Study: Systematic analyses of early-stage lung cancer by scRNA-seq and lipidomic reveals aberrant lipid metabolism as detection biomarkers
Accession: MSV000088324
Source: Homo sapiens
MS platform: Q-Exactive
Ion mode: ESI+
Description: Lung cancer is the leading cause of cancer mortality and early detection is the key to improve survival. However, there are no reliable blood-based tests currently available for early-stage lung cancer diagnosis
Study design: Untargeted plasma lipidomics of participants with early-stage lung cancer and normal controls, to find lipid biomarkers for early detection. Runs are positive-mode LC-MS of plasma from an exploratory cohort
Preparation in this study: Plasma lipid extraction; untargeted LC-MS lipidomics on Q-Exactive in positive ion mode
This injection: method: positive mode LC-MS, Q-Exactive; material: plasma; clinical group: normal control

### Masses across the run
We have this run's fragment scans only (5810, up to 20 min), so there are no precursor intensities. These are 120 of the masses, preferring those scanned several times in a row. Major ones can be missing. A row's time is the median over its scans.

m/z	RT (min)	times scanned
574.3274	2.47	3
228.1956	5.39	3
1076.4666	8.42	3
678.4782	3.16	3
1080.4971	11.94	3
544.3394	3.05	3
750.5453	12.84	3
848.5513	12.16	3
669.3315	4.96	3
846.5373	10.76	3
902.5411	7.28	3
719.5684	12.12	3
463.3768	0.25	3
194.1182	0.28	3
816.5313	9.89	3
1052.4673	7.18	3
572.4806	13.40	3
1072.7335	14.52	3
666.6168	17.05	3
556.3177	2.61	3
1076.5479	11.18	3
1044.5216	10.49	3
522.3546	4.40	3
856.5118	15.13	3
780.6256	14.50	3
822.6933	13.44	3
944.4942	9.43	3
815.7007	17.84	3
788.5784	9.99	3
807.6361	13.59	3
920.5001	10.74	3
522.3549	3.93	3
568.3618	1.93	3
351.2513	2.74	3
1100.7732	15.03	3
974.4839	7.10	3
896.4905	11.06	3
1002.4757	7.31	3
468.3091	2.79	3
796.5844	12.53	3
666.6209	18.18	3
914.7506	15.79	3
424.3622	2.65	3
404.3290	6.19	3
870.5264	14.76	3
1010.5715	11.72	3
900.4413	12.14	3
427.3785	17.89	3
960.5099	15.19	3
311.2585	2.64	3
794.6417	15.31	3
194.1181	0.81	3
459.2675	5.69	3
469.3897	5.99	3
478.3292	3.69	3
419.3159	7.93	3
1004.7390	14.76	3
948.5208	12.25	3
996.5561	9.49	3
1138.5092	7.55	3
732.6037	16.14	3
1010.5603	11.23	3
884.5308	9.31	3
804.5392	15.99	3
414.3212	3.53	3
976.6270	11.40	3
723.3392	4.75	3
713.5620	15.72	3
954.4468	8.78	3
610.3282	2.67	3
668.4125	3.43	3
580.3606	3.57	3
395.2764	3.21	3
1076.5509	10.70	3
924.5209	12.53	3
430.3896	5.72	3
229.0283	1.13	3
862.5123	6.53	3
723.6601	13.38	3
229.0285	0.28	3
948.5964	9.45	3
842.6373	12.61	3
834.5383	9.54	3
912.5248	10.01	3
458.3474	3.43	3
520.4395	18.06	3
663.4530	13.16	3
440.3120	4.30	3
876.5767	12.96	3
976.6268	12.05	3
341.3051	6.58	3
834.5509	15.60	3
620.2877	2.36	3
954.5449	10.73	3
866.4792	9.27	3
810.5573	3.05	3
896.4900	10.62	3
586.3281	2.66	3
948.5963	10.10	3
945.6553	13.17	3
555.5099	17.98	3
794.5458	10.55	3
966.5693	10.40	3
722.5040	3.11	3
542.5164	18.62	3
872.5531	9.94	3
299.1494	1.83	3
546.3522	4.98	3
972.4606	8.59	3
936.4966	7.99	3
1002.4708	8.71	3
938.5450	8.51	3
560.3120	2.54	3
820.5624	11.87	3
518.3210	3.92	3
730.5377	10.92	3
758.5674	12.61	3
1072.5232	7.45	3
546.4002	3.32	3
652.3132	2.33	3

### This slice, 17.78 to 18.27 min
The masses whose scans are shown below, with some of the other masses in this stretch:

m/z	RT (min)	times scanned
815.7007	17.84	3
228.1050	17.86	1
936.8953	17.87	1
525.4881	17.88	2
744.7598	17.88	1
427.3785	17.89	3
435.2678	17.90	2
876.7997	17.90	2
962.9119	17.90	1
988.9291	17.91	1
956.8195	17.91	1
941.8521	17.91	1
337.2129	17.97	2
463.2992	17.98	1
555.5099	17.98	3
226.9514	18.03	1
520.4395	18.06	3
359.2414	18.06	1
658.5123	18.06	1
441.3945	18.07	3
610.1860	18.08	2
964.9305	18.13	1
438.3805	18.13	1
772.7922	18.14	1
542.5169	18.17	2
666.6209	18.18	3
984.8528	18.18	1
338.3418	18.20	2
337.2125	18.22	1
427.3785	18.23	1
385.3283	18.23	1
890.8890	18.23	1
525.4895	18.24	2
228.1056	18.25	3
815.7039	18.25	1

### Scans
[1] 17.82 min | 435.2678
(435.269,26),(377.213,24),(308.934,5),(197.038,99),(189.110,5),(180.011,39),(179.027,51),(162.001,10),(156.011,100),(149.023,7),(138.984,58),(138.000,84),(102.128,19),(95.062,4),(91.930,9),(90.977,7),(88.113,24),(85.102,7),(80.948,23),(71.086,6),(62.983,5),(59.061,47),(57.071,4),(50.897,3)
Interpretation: Small ions: 102.128 C6H16N+, 88.113 C5H14N+, 85.102 C6H13+, 71.086 C5H11+, 59.061 C2H7N2+.

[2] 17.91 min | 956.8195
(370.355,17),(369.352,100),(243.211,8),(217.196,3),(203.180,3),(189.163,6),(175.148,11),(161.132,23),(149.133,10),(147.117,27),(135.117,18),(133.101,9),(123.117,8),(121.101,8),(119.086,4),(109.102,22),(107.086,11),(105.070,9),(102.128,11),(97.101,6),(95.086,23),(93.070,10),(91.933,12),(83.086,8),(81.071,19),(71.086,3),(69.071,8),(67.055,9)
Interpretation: Small ions: 147.117 C11H15+, 135.117 C10H15+, 109.102 C8H13+, 95.086 C7H11+, 81.071 C6H9+.

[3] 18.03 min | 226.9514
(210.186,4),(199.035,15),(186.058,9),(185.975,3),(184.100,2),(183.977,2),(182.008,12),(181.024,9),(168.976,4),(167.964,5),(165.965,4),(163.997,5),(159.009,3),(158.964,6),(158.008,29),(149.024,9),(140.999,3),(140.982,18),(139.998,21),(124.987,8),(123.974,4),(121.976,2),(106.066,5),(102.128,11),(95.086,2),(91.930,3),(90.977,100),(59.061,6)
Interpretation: Likely salt cluster ion. Estimated probability 0.94.

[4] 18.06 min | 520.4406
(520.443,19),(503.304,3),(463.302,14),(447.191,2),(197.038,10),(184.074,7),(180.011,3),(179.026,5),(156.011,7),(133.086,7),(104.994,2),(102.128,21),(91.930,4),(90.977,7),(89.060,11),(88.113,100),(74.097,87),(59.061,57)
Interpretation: Small ions: 102.128 C6H16N+, 89.060 C4H9O2+, 88.113 C5H14N+, 74.097 C4H12N+, 59.061 C2H7N2+.

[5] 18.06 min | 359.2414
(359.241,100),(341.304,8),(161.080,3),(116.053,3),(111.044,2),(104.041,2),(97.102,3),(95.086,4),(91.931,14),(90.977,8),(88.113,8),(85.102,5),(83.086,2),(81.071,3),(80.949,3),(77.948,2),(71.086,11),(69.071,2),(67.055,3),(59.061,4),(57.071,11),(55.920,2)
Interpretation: Composition C17H36NaO6+; not identified further. This ion alone may not settle the call.

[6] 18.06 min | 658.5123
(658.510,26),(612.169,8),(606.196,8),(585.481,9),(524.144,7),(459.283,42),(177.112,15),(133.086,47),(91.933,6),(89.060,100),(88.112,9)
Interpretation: Assigned ions: 459.283 C20H43O11+, 133.086 C6H13O3+, 89.060 C4H9O2+. C33H72NO11+; most likely C33H68O11 as [M+NH4]+. No structure assigned. Estimated probability 0.76.
Possible structures for C33H68O11 [M+NH4]+ (probability): 0.14 C13-Alcohol-10-ethoxylate, CCCCCCCCCCCCCOCCOCCOCCOCCOCCOCCOCCOCCOCCOCCO; 0.14 CCCCCCCCCCCC(C)OCCOCCOCCOCCOCCOCCOCCOCCOCCOCCO; 0.05 CC(C)CCCCCCCCCCOCCOCCOCCOCCOCCOCCOCCOCCOCCOCCO; 0.67 none of these

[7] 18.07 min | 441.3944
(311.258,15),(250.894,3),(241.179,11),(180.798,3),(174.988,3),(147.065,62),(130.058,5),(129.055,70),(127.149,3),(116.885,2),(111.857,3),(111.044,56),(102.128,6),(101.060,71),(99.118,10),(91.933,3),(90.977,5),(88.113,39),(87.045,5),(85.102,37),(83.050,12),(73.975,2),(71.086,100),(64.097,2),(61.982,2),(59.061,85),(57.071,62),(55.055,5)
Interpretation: Fragments: 129.055 C6H9O3+, 101.060 C5H9O2+, 71.086 C5H11+. C27H53O4+; most likely C27H52O4 as [M+H]+. No structure assigned. Estimated probability 0.90.
Possible structures for C27H52O4 [M+H]+ (probability): 0.14 CCCCCCCCCCCCCOC(=O)CCCCC(=O)OCCCCCCCC (in silico); 0.86 none of these

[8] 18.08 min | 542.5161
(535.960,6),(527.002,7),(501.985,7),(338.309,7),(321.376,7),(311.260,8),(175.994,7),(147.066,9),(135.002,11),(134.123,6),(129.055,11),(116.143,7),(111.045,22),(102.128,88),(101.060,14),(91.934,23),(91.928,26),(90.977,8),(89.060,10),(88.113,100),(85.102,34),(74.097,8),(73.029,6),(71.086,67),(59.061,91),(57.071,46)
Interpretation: Small ions: 102.128 C6H16N+, 88.113 C5H14N+, 71.086 C5H11+, 59.061 C2H7N2+, 57.071 C4H9+.

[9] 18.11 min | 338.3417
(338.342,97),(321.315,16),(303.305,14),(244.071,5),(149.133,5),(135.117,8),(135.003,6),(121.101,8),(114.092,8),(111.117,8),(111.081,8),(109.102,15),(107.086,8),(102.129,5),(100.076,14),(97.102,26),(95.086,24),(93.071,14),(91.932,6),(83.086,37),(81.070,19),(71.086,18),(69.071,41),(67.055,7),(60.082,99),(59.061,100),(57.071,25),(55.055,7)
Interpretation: Losses from the precursor: NH3 to 321.315, H2O + NH3 to 303.305. Peaks explained: 97.102 C7H13+, 95.086 C7H11+, 83.086 C6H11+, 69.071 C5H9+, 60.082 C3H10N+, 57.071 C4H9+. C22H44NO+; most likely C22H43NO as [M+H]+. No structure assigned. Estimated probability 0.81.

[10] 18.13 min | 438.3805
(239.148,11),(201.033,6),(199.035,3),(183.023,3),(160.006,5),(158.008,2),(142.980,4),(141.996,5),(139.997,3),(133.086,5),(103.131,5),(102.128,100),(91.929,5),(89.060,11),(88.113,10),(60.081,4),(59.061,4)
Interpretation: Small ions: 102.128 C6H16N+, 89.060 C4H9O2+, 88.113 C5H14N+.

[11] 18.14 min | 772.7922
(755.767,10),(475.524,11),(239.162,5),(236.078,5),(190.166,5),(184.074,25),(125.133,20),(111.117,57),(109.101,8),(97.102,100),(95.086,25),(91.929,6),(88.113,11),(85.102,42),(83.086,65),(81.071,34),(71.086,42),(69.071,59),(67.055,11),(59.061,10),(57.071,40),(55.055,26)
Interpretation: Losses from the precursor: NH3 to 755.767. Small ions: 111.117 C8H15+, 97.102 C7H13+, 85.102 C6H13+, 83.086 C6H11+, 69.071 C5H9+.

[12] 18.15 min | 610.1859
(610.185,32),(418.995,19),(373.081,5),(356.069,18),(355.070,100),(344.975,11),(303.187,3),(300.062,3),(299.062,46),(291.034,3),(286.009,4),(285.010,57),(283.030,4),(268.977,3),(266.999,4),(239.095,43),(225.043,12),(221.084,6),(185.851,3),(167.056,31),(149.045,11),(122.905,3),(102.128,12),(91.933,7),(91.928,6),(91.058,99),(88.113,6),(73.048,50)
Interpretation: Likely siloxane background ion. Estimated probability 0.95.

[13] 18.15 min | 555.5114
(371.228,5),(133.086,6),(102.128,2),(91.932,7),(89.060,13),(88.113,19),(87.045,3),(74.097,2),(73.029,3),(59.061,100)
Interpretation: Small ions: 89.060 C4H9O2+, 88.113 C5H14N+, 59.061 C2H7N2+. Candidate ion formulas, none certain: C33H67N2O4+ 0.36.

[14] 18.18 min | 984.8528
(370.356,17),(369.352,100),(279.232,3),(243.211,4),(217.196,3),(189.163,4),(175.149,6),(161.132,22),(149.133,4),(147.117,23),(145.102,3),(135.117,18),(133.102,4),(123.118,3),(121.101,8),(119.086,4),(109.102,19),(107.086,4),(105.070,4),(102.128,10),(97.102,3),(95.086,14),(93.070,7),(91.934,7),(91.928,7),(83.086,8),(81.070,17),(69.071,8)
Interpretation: Small ions: 135.117 C10H15+, 109.102 C8H13+, 102.128 C6H16N+, 95.086 C7H11+, 81.070 C6H9+.

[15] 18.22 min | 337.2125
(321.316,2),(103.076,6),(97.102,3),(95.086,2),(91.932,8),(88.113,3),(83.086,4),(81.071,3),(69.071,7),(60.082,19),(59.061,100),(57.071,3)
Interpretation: Small ions: 69.071 C5H9+, 60.082 C3H10N+, 59.061 C2H7N2+. Candidate ion formulas, none certain: C18H29N2O4+ 0.45.

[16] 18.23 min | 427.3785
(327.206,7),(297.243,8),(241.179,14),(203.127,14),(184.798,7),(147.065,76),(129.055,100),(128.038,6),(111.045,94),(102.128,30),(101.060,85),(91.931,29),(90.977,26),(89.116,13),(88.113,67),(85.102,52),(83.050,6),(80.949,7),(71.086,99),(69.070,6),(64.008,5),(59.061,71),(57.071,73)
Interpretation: C26H51O4+; most likely C26H50O4 as [M+H]+. No structure assigned. Estimated probability 0.88. Class: Fatty Acyls. This scan alone may not settle the call.

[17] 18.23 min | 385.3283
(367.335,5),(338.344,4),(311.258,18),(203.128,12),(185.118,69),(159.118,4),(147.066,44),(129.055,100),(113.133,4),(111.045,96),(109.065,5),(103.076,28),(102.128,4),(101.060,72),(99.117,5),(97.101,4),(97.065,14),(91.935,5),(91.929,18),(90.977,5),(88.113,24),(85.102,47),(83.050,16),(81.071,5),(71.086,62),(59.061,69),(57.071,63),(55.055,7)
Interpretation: Assigned product ions: 129.055 C6H9O3+, 111.045 C6H7O2+, 101.060 C5H9O2+. C23H45O4+; most likely C23H44O4 as [M+H]+. No structure assigned. Estimated probability 0.77.
Possible structures for C23H44O4 [M+H]+ (probability): 0.08 CCCCCCCCCCCCCOC(=O)CCCCC(=O)OCC(C)C (in silico); 0.03 CCCCCCCCCCCCCOC(=O)CCCCC(=O)OCCCC (in silico); 0.89 none of these

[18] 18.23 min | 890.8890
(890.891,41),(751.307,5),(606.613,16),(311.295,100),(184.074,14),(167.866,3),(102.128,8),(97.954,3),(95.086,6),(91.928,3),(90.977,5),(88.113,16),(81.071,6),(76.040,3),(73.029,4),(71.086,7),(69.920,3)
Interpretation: [M+H]+ of C58H115NO4; a weak lead is CCCCCCCCCCCCCCCCCCN(CCOC(=O)CCCCCCCCCCCCCCCCC)CCOC(=O)CCCCCCCCCCCCCCCCC or something close to it. Estimated probability 0.51.

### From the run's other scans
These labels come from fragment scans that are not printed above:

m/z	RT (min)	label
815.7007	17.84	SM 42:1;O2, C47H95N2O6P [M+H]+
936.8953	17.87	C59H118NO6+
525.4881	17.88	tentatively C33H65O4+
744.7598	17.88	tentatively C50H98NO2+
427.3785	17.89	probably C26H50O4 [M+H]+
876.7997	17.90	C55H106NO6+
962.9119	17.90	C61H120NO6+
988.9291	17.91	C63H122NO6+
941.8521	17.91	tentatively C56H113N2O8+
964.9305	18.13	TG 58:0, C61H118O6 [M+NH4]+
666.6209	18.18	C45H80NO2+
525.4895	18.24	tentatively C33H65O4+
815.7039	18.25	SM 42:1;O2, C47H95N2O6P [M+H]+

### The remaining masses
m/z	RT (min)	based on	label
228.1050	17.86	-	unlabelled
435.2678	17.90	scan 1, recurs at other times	unlabelled (perhaps background, or a peak's tail)
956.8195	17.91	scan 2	unlabelled
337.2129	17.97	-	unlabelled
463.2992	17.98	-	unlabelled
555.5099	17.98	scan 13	unlabelled
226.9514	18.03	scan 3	probably a salt cluster ion
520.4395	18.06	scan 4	unlabelled
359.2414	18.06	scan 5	probably C17H36NaO6+
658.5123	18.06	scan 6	probably C33H68O11 [M+NH4]+
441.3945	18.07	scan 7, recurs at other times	probably C27H52O4 [M+H]+ (perhaps background, or a peak's tail)
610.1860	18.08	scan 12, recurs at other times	probably a siloxane background ion (perhaps background, or a peak's tail)
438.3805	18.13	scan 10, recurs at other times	unlabelled (perhaps background, or a peak's tail)
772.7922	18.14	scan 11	unlabelled
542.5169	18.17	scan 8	unlabelled
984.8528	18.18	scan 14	unlabelled
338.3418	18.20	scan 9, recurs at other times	probably C22H43NO [M+H]+ (perhaps background, or a peak's tail)
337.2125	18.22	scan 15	unlabelled
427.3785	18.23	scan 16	probably C26H50O4 [M+H]+
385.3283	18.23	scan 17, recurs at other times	probably C23H44O4 [M+H]+ (perhaps background, or a peak's tail)
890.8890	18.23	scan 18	tentatively CCCCCCCCCCCCCCCCCCN(CCOC(=O)CCCCCCCCCCCCCCCCC)CCOC(=O)CCCCCCCCCCCCCCCCC or an isomer, C58H115NO4 [M+H]+
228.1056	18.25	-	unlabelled